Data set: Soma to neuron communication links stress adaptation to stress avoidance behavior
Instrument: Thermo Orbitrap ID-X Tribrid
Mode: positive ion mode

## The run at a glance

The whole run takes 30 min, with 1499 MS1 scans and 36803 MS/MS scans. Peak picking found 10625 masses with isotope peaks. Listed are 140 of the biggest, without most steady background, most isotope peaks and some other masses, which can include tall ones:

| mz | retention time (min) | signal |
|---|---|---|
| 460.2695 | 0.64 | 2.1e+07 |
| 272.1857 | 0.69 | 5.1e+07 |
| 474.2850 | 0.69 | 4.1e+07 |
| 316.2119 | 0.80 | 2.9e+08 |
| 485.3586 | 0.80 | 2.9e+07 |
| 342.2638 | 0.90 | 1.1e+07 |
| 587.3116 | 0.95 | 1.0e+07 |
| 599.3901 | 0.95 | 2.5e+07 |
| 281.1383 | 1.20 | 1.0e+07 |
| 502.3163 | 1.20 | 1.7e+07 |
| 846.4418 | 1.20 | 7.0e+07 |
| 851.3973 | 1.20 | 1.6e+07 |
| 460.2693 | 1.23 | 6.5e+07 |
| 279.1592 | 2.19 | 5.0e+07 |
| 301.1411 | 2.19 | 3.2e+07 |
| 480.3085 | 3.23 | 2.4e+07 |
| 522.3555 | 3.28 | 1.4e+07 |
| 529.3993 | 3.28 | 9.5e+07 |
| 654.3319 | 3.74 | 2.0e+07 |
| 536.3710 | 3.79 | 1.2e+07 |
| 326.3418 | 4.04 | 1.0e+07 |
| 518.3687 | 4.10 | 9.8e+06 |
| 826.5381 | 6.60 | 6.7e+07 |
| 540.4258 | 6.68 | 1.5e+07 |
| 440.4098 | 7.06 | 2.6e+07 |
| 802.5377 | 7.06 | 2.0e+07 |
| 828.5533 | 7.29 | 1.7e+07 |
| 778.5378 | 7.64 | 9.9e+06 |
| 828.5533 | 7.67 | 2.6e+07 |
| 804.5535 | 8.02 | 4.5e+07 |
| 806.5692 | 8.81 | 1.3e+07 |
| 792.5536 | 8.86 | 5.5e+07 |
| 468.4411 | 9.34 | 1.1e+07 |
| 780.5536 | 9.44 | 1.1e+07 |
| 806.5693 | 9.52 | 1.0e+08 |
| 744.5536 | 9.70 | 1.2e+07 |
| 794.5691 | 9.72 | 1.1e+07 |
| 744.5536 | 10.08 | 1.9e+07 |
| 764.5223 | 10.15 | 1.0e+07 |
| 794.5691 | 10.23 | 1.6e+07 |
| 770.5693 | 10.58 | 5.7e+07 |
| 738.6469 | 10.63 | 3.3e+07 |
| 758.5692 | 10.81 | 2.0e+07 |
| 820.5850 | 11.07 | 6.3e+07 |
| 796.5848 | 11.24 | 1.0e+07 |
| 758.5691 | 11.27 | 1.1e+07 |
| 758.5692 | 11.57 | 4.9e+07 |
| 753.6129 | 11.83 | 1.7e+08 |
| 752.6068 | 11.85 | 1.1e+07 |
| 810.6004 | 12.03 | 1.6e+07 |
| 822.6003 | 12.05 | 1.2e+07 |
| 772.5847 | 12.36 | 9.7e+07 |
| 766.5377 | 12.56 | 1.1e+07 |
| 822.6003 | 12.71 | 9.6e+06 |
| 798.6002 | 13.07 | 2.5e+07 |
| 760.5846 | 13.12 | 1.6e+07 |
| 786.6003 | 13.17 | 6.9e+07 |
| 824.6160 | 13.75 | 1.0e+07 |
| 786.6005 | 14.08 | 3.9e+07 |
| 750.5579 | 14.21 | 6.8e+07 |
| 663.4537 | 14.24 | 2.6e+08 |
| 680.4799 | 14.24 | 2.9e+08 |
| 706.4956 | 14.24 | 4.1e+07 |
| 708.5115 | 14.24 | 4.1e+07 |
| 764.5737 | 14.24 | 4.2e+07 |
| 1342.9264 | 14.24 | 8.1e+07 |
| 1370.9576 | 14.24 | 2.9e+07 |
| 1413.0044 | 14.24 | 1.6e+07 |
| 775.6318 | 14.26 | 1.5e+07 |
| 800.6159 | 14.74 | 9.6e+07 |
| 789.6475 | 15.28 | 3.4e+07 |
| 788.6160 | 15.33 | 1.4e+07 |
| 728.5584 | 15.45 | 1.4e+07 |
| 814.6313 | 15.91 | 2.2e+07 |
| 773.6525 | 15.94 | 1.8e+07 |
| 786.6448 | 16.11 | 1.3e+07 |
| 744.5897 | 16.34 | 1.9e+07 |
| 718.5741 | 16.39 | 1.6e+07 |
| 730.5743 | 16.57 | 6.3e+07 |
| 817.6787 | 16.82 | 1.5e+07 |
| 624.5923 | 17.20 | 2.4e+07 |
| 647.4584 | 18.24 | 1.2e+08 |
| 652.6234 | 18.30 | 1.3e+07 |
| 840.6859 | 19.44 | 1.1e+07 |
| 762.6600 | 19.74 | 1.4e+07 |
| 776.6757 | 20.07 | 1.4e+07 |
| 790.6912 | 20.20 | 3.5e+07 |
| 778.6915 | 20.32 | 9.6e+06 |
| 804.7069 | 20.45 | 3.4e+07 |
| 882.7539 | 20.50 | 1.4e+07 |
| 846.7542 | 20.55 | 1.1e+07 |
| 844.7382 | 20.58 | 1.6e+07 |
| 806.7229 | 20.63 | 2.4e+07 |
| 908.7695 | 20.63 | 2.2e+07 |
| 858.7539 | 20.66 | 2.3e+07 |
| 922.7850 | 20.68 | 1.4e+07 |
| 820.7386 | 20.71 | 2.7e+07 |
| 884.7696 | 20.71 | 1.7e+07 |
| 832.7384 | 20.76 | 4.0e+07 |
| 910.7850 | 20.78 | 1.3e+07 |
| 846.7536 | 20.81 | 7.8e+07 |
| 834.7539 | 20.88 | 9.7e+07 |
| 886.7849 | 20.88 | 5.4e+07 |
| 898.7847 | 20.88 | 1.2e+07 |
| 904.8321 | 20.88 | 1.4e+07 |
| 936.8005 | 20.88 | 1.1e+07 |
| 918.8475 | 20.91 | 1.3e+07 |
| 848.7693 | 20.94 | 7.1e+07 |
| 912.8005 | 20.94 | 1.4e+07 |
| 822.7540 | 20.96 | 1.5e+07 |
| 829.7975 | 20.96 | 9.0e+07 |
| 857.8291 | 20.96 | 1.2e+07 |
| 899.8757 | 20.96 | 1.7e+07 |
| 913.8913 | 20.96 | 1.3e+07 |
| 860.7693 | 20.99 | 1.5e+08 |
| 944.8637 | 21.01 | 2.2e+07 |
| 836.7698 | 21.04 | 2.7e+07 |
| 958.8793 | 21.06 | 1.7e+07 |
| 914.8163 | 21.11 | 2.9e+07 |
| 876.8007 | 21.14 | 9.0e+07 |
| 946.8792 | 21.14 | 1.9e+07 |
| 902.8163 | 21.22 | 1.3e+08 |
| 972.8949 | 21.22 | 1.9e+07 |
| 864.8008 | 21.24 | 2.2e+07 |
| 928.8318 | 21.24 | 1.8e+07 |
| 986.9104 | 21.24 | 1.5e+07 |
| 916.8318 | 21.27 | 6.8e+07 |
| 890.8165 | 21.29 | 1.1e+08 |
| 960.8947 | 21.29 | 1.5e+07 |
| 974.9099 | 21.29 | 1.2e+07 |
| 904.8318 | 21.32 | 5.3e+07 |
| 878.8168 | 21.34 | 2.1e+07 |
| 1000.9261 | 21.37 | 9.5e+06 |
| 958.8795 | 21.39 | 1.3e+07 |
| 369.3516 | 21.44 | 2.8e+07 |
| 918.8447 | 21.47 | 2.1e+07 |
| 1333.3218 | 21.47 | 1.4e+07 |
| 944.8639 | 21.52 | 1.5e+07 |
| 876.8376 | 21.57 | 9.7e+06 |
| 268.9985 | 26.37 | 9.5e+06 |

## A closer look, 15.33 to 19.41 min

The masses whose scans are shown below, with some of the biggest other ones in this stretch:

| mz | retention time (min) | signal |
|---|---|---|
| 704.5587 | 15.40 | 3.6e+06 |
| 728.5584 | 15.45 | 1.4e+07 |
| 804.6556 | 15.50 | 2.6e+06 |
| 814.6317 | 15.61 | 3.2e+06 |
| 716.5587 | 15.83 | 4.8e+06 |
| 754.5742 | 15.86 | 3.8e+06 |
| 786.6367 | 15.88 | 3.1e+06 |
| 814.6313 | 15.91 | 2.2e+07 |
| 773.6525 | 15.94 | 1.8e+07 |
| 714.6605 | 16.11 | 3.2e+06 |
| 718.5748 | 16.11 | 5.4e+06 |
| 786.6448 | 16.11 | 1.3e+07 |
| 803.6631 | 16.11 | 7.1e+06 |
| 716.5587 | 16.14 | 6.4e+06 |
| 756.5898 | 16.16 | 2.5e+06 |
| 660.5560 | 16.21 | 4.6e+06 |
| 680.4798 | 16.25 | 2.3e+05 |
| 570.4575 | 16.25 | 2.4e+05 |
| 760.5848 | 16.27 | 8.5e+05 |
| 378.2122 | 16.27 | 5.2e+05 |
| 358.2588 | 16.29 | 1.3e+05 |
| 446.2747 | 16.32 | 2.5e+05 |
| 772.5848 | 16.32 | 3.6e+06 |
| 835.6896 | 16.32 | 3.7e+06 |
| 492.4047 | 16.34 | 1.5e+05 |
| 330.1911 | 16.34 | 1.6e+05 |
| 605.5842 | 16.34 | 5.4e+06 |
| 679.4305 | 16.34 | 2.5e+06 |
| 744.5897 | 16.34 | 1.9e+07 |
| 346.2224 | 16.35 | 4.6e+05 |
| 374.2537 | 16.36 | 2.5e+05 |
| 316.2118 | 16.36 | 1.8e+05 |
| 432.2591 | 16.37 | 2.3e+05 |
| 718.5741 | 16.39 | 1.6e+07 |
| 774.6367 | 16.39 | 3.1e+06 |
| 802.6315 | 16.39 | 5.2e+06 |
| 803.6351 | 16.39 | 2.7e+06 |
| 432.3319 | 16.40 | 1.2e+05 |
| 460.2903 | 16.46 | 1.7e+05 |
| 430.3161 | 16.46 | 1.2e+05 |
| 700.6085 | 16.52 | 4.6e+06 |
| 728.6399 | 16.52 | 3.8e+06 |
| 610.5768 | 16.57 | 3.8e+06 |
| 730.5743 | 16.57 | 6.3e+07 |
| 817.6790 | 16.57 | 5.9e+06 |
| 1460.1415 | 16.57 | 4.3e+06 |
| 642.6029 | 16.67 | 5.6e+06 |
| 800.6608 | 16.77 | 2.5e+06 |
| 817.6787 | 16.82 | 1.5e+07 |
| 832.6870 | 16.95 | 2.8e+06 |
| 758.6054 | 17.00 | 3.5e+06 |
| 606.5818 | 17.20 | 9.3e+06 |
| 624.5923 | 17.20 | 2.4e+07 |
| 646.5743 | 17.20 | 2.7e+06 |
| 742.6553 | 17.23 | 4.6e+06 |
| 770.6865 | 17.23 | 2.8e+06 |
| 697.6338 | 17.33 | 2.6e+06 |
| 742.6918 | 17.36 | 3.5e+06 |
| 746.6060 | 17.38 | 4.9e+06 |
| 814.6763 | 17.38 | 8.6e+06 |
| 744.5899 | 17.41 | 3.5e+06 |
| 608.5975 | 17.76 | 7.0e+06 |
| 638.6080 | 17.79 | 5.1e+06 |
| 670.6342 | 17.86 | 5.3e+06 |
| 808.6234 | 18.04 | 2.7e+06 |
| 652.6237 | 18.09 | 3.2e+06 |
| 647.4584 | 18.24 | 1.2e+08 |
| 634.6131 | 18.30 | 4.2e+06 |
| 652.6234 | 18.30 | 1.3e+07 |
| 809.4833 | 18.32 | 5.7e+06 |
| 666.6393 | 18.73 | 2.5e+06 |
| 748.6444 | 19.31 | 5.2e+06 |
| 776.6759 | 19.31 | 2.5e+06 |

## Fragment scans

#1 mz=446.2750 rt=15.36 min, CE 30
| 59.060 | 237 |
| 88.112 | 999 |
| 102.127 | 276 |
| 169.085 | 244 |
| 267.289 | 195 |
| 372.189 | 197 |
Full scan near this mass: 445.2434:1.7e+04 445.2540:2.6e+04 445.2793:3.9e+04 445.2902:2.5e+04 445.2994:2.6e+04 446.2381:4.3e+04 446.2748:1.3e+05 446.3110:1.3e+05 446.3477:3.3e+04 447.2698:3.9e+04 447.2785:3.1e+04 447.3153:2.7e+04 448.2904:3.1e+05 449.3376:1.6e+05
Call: Small ions: 88.112 C5H14N+, 59.060 C2H7N2+. The spectrum may be mixed.

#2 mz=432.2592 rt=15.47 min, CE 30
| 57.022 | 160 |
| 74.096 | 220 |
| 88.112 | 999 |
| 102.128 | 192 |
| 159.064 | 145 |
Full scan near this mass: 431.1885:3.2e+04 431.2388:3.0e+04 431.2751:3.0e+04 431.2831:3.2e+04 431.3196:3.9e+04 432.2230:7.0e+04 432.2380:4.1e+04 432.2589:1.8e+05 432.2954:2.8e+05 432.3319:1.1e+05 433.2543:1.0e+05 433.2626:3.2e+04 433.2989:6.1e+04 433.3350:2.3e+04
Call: Small ions: 102.128 C6H16N+, 88.112 C5H14N+, 74.096 C4H12N+. The spectrum may be mixed.

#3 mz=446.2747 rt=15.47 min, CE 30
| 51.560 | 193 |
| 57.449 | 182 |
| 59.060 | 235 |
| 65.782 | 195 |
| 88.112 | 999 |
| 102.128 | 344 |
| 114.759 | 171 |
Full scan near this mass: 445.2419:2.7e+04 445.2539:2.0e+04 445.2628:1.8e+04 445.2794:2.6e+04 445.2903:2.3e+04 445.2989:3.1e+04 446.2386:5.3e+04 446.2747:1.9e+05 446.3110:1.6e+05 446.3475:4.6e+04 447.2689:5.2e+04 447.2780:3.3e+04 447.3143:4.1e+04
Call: Ion formula probably C22H40NO8+. This scan alone may not settle the call. Confidence 0.73. The spectrum may be mixed.

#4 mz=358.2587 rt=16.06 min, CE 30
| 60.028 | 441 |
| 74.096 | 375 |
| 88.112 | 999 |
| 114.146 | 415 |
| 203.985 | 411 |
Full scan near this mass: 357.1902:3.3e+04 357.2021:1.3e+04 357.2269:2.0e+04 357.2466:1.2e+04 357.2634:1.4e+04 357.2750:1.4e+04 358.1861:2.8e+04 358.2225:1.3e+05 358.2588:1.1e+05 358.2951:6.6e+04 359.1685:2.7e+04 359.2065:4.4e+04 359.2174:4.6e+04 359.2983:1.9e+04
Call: Ion formula probably C19H36NO5+. This scan alone may not settle the call. Confidence 0.90. The spectrum may be mixed.

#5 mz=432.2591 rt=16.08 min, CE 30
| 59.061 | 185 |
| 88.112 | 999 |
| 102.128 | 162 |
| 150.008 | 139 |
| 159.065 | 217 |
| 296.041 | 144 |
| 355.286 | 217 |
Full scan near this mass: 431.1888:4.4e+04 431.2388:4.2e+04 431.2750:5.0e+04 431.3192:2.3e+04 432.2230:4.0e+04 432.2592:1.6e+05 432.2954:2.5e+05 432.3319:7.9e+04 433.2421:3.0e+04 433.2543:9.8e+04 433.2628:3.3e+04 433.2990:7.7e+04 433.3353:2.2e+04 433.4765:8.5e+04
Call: Small ions: 159.065 C7H11O4+, 102.128 C6H16N+, 88.112 C5H14N+, 59.061 C2H7N2+. The spectrum may be mixed.

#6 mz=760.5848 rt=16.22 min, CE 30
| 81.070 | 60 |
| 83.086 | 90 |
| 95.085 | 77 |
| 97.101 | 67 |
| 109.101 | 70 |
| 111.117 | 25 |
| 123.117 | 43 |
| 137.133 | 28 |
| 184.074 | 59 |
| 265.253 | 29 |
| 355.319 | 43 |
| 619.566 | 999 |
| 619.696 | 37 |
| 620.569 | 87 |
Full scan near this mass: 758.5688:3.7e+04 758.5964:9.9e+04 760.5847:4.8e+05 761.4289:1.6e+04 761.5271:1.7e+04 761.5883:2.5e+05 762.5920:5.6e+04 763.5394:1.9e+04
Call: The ion is C42H83NO8P+. Confidence 1.00. Class: Glycerophospholipids.

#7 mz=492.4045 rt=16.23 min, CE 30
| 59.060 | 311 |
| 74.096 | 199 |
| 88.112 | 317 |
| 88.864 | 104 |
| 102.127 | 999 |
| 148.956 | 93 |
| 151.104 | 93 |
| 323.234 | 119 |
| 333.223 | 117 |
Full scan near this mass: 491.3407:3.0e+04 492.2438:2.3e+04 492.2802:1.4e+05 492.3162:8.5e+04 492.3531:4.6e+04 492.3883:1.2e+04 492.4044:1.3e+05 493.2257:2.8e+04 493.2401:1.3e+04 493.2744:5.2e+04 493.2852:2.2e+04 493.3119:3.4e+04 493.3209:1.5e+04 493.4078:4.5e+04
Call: Ion formula probably C30H54NO4+. This scan alone may not settle the call. Confidence 0.79. The spectrum may be mixed.

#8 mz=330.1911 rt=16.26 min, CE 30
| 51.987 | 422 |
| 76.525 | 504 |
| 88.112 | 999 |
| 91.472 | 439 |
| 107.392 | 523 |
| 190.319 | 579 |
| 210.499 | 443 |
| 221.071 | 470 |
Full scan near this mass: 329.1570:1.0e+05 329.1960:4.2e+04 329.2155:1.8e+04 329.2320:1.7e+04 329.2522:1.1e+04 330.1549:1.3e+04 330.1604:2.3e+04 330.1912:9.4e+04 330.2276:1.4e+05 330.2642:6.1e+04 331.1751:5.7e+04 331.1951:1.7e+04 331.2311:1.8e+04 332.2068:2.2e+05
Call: Ion formula probably C16H28NO6+. This scan alone may not settle the call. Much of the strong signal is not assigned to this ion. The spectrum may be mixed.

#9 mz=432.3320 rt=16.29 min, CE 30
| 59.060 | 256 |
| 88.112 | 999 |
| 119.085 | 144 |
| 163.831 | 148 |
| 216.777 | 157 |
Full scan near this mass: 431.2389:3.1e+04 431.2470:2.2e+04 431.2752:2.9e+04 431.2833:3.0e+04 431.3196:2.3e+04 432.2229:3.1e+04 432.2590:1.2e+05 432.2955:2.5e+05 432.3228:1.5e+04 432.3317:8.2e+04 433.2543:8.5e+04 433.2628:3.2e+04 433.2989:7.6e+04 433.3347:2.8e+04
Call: Small ions: 119.085 C9H11+, 88.112 C5H14N+, 59.060 C2H7N2+. Ranked ion formulas (unconfirmed): C23H46NO6+ 0.46. The spectrum may be mixed.

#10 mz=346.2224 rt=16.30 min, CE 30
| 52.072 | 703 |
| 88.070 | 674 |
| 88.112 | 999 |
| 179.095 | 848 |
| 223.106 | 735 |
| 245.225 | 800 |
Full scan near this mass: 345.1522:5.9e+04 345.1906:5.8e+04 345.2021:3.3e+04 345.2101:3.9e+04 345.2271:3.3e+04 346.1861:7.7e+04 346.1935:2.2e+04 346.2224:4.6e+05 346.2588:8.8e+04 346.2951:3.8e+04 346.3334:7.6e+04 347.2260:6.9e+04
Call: Ion formula probably C17H32NO6+. This scan alone may not settle the call.

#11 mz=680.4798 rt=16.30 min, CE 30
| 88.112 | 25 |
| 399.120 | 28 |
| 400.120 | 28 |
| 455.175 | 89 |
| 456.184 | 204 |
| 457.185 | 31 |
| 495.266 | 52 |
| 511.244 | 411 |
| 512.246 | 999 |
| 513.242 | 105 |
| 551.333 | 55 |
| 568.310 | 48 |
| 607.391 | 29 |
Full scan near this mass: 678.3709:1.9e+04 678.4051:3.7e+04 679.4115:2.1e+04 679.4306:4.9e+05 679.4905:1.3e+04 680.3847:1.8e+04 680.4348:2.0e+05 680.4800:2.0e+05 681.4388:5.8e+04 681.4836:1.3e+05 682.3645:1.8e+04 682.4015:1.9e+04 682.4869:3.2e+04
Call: Ion formula probably C42H67NO4P+. This scan alone may not settle the call. Much of the strong signal is not assigned to this ion. The spectrum may be mixed.

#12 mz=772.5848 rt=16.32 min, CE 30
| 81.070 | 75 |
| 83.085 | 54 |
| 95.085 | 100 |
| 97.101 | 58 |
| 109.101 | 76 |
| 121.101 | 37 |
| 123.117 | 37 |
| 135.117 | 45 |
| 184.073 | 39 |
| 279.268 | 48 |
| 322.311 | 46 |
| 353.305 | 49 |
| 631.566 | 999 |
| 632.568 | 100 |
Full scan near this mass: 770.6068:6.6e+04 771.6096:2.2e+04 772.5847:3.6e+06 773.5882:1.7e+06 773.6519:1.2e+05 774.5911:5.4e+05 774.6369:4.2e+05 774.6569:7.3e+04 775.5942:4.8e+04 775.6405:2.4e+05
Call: Lipid: PE 38:2 (C43H82NO8P, [M+H]+).

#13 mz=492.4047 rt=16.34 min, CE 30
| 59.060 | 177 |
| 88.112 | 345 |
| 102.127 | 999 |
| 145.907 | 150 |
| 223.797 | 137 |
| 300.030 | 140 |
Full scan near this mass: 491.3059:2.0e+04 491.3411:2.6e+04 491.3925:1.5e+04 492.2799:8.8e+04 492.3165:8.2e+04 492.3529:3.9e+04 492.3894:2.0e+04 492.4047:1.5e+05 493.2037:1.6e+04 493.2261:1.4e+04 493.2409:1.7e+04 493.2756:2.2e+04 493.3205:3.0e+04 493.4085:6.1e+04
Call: Ion formula probably C30H54NO4+. Confidence 0.65. The spectrum may be mixed.

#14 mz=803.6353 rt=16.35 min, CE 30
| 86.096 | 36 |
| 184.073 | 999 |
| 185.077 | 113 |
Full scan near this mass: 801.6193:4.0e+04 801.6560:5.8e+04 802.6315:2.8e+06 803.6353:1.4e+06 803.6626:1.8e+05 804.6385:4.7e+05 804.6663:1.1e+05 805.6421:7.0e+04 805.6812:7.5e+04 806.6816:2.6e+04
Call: Likely the lipid PC 37:1 (C45H88NO8P, [M+H]+). What was isolated is the M+1 isotope of that ion. Confidence 0.78.

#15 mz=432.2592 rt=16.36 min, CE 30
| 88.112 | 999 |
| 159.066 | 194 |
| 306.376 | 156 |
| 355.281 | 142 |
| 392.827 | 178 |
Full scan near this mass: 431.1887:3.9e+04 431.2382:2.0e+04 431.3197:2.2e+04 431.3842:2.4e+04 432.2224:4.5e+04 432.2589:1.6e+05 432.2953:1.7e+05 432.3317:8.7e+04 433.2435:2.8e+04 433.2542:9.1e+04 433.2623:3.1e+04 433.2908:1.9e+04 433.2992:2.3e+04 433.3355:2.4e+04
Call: Small ions: 159.066 C8H7N4+, 88.112 C5H14N+. The spectrum may be mixed.

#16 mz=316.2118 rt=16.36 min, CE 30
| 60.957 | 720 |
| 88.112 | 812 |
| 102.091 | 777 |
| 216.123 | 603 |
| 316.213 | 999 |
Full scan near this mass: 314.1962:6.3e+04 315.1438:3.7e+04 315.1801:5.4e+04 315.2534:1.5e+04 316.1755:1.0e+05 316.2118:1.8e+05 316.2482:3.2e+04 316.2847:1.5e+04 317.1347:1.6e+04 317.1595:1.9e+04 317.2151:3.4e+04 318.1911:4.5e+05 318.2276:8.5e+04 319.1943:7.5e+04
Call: Ion formula probably C16H30NO5+. Confidence 0.89.

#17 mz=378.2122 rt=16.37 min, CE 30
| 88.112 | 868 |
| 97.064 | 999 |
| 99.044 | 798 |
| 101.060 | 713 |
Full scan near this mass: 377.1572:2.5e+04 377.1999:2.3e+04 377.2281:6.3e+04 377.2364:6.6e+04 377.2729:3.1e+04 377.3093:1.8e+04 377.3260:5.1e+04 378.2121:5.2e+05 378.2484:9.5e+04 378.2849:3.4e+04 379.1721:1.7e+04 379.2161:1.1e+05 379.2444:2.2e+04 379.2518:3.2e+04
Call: Ion formula probably C17H32NO8+. Confidence 0.64.

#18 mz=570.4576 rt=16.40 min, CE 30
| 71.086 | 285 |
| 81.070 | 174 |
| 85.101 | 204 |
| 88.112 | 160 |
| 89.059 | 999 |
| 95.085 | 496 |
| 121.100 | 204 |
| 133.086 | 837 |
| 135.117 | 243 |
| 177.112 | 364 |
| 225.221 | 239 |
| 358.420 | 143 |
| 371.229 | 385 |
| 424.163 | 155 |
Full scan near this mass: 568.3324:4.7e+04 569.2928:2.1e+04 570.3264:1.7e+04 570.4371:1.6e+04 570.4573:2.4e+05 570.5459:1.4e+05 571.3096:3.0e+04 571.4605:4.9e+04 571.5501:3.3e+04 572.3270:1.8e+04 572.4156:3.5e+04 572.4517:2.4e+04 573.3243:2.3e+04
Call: Ion C29H64NO9+, likely [M+NH4]+ of C29H60O9; structure open. Confidence 0.88. Class: Organooxygen compounds. This scan alone may not settle the call.
Chance of each structure for C29H60O9 [M+NH4]+: CCCCCCCCCCCCCOCCOCCOCCOCCOCCOCCOCCOCCO (19%); CCCCCCCCCCCC(C)OCCOCCOCCOCCOCCOCCOCCOCCO (8%); CCCCCCCCCCOCCOCCOCCOCCOCCOCCOCCOCCOC(C)C (4%); CC(C)CCCCCCCCCCOCCOCCOCCOCCOCCOCCOCCOCCO (3%); something else (66%)

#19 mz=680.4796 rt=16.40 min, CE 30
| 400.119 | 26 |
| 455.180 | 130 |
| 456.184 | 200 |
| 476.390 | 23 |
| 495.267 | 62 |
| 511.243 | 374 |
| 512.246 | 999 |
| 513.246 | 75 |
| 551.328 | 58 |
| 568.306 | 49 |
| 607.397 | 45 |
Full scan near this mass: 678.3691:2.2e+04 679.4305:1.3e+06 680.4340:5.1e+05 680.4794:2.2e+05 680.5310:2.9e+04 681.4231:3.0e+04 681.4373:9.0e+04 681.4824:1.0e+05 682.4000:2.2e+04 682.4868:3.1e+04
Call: Ion formula probably C42H67NO4P+. This scan alone may not settle the call. Much of the strong signal is not assigned to this ion. The spectrum may be mixed.

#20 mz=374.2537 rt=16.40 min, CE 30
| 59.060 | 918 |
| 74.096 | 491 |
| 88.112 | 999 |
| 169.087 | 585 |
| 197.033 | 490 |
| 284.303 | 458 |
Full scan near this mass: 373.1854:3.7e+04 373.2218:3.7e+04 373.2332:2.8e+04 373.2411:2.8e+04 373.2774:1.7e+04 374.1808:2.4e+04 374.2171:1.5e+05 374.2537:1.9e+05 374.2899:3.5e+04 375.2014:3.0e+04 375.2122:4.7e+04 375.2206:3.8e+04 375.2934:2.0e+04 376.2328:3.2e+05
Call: Ion formula probably C19H36NO6+. This scan alone may not settle the call. The spectrum may be mixed.

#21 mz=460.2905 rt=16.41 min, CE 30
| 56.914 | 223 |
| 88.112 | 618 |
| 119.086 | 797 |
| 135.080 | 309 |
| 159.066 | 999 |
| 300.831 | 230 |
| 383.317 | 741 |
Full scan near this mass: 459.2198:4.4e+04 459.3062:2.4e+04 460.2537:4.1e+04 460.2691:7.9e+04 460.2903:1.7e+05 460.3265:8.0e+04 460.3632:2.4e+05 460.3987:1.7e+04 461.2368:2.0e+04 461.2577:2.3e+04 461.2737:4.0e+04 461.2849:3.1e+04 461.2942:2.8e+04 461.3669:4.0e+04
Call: Small ions: 135.080 C9H11O+, 119.086 C9H11+, 88.112 C5H14N+. The spectrum may be mixed.

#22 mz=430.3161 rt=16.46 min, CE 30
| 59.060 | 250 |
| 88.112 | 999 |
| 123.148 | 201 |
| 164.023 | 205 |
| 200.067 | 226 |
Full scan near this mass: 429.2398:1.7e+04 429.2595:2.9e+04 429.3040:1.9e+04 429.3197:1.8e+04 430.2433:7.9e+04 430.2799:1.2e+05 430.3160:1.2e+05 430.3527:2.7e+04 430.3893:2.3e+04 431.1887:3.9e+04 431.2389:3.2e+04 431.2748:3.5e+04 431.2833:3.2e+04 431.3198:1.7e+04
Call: Small ions: 88.112 C5H14N+, 59.060 C2H7N2+. The spectrum may be mixed.

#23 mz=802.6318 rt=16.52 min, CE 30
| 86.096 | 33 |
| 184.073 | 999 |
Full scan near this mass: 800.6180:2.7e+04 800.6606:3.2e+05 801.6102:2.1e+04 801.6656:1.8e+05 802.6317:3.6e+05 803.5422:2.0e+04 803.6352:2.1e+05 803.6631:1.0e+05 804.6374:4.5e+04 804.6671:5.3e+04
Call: Level 3: PC 37:1 | C45H88NO8P | [M+H]+.

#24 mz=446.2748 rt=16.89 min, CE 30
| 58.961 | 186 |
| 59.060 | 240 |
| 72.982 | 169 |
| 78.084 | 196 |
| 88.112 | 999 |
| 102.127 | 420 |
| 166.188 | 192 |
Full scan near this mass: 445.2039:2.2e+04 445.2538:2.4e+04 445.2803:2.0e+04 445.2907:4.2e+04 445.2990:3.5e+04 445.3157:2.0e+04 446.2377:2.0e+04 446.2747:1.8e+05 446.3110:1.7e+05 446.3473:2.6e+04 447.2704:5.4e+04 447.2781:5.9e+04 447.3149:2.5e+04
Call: Small ions: 102.127 C6H16N+, 88.112 C5H14N+, 59.060 C2H7N2+. The spectrum may be mixed.

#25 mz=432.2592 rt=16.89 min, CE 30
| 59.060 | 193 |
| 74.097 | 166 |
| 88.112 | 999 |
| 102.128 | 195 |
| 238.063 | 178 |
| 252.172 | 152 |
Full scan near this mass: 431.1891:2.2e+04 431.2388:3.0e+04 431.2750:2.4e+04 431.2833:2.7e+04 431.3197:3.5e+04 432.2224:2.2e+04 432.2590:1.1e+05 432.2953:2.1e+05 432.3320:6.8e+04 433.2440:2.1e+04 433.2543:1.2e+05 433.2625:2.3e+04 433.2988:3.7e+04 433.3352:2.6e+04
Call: Small ions: 102.128 C6H16N+, 88.112 C5H14N+, 74.097 C4H12N+, 59.060 C2H7N2+. The spectrum may be mixed.

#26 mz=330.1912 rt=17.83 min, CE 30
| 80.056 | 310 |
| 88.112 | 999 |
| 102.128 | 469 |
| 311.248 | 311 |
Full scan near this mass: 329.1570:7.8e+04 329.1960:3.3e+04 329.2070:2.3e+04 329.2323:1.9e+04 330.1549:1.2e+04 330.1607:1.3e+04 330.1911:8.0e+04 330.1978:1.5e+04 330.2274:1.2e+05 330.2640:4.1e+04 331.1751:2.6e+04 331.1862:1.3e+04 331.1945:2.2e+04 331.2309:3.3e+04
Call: Ion formula probably C16H28NO6+. This scan alone may not settle the call. Confidence 0.88. The spectrum may be mixed.
Chance of each structure for C16H27NO6 [M+H]+: Gabapentin enacarbil, CC(OC(=O)NCC1(CC(=O)O)CCCCC1)OC(=O)C(C)C (21%); something else (79%)

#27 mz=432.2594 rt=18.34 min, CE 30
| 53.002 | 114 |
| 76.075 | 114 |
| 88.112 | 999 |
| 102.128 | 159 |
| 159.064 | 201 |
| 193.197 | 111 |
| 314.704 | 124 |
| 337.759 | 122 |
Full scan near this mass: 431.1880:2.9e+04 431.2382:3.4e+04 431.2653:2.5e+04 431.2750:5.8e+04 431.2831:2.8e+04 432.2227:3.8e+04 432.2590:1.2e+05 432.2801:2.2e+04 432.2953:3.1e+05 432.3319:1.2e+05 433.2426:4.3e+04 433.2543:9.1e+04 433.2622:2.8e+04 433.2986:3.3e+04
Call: Small ions: 102.128 C6H16N+, 88.112 C5H14N+. The spectrum may be mixed.

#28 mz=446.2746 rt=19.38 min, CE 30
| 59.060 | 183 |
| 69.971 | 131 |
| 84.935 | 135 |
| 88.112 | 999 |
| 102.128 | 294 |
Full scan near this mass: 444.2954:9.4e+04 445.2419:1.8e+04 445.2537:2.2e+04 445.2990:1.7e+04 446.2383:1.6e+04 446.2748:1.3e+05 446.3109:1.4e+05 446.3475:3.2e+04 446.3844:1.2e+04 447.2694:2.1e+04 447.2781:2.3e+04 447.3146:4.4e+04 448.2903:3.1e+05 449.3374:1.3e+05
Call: Small ions: 102.128 C6H16N+, 88.112 C5H14N+, 59.060 C2H7N2+. The spectrum may be mixed.

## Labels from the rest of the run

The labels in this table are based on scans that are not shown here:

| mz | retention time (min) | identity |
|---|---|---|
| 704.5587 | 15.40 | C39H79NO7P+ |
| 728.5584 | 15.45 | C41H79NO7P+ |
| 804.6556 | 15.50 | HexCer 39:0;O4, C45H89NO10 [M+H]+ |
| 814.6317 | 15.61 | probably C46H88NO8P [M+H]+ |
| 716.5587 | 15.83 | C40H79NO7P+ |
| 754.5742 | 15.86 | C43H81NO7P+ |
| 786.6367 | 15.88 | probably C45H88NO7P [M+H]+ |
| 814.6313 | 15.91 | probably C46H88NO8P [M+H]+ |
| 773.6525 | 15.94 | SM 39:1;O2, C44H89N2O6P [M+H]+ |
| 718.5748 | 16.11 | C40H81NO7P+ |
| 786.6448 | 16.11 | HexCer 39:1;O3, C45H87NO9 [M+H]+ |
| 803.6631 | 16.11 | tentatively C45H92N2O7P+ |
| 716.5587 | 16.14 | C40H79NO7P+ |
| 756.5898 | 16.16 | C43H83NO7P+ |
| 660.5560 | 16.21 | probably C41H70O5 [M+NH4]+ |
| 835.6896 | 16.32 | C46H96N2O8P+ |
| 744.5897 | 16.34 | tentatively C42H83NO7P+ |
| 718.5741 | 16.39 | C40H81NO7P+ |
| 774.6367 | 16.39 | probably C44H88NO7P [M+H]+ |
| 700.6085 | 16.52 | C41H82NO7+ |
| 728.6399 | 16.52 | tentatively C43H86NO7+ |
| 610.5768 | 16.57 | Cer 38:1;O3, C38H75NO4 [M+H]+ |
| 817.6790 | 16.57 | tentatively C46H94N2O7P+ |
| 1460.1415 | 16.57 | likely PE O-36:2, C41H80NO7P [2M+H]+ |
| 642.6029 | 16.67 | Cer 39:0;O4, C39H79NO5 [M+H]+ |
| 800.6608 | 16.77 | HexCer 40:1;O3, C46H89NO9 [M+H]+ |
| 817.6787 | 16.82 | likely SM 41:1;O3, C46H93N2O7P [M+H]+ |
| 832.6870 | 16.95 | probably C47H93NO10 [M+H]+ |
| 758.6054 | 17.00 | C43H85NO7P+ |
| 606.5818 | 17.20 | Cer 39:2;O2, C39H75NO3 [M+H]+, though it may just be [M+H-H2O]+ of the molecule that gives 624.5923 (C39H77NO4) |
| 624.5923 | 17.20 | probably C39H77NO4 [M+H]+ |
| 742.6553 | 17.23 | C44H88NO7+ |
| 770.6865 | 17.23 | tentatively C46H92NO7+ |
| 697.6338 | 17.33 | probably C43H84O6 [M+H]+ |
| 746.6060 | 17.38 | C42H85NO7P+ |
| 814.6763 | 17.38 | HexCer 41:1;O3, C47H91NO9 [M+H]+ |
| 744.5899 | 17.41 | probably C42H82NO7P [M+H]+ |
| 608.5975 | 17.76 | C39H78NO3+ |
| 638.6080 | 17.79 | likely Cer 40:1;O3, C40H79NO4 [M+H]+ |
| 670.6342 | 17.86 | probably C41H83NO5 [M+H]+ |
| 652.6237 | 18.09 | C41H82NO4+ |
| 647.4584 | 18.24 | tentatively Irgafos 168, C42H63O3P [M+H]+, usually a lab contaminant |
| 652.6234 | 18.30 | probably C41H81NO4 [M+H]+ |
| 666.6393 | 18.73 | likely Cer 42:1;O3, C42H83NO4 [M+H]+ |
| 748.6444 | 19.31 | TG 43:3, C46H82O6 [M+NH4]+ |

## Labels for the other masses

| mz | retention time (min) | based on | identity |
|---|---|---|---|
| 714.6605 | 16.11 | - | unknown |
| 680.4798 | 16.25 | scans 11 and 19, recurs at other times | tentatively C42H67NO4P+ (the spectrum may be mixed) (perhaps background, or a peak's tail) |
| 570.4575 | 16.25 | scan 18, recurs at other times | probably C29H60O9 [M+NH4]+ (perhaps background, or a peak's tail) |
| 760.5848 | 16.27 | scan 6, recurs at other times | C42H83NO8P+ (perhaps background, or a peak's tail) |
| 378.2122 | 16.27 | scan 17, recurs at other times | tentatively C17H32NO8+ (perhaps background, or a peak's tail) |
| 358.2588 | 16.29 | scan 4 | tentatively C19H36NO5+ (the spectrum may be mixed) |
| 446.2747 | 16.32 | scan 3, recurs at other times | tentatively C22H40NO8+ (the spectrum may be mixed) (perhaps background, or a peak's tail) |
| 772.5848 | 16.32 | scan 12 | PE 38:2, C43H82NO8P [M+H]+ |
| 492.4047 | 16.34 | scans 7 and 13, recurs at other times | tentatively C30H54NO4+ (the spectrum may be mixed) (perhaps background, or a peak's tail) |
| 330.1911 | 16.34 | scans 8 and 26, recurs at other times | tentatively C16H28NO6+ (the spectrum may be mixed) (perhaps background, or a peak's tail) |
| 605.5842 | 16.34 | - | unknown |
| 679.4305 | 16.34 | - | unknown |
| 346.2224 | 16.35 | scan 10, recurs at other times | tentatively C17H32NO6+ (perhaps background, or a peak's tail) |
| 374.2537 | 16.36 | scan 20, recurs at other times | tentatively C19H36NO6+ (the spectrum may be mixed) (perhaps background, or a peak's tail) |
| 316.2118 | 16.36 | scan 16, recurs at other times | tentatively C16H30NO5+ (perhaps background, or a peak's tail) |
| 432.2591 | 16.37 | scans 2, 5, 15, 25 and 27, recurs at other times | unknown (perhaps background, or a peak's tail) |
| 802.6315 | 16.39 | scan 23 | PC 37:1, C45H88NO8P [M+H]+ |
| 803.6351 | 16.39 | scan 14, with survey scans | probably an isotope peak of 802.6315 |
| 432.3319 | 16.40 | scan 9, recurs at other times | unknown (perhaps background, or a peak's tail) |
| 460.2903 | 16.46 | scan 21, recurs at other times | unknown (perhaps background, or a peak's tail) |
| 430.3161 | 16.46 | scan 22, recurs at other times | unknown (perhaps background, or a peak's tail) |
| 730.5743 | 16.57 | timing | probably [M+H]+ of the molecule that gives 1460.1415 (likely PE O-36:2) |
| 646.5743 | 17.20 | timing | probably [M+Na]+ of the molecule that gives 624.5923 (C39H77NO4) |
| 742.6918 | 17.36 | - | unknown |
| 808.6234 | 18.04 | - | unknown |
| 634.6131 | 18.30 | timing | probably [M+H-H2O]+ of the molecule that gives 652.6234 (C41H81NO4) |
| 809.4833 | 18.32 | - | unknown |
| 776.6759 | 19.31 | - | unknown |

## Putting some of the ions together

- At 16.57 min, 2 masses probably come from one molecule, likely PE O-36:2 (C41H80NO7P): 1460.1415 [2M+H]+ and 730.5743 [M+H]+.
- At 17.20 min, 2 masses probably come from one molecule, C39H77NO4: 624.5923 [M+H]+ and 646.5743 [M+Na]+.
- At 18.30 min, 2 masses probably come from one molecule, C41H81NO4: 652.6234 [M+H]+ and 634.6131 [M+H-H2O]+.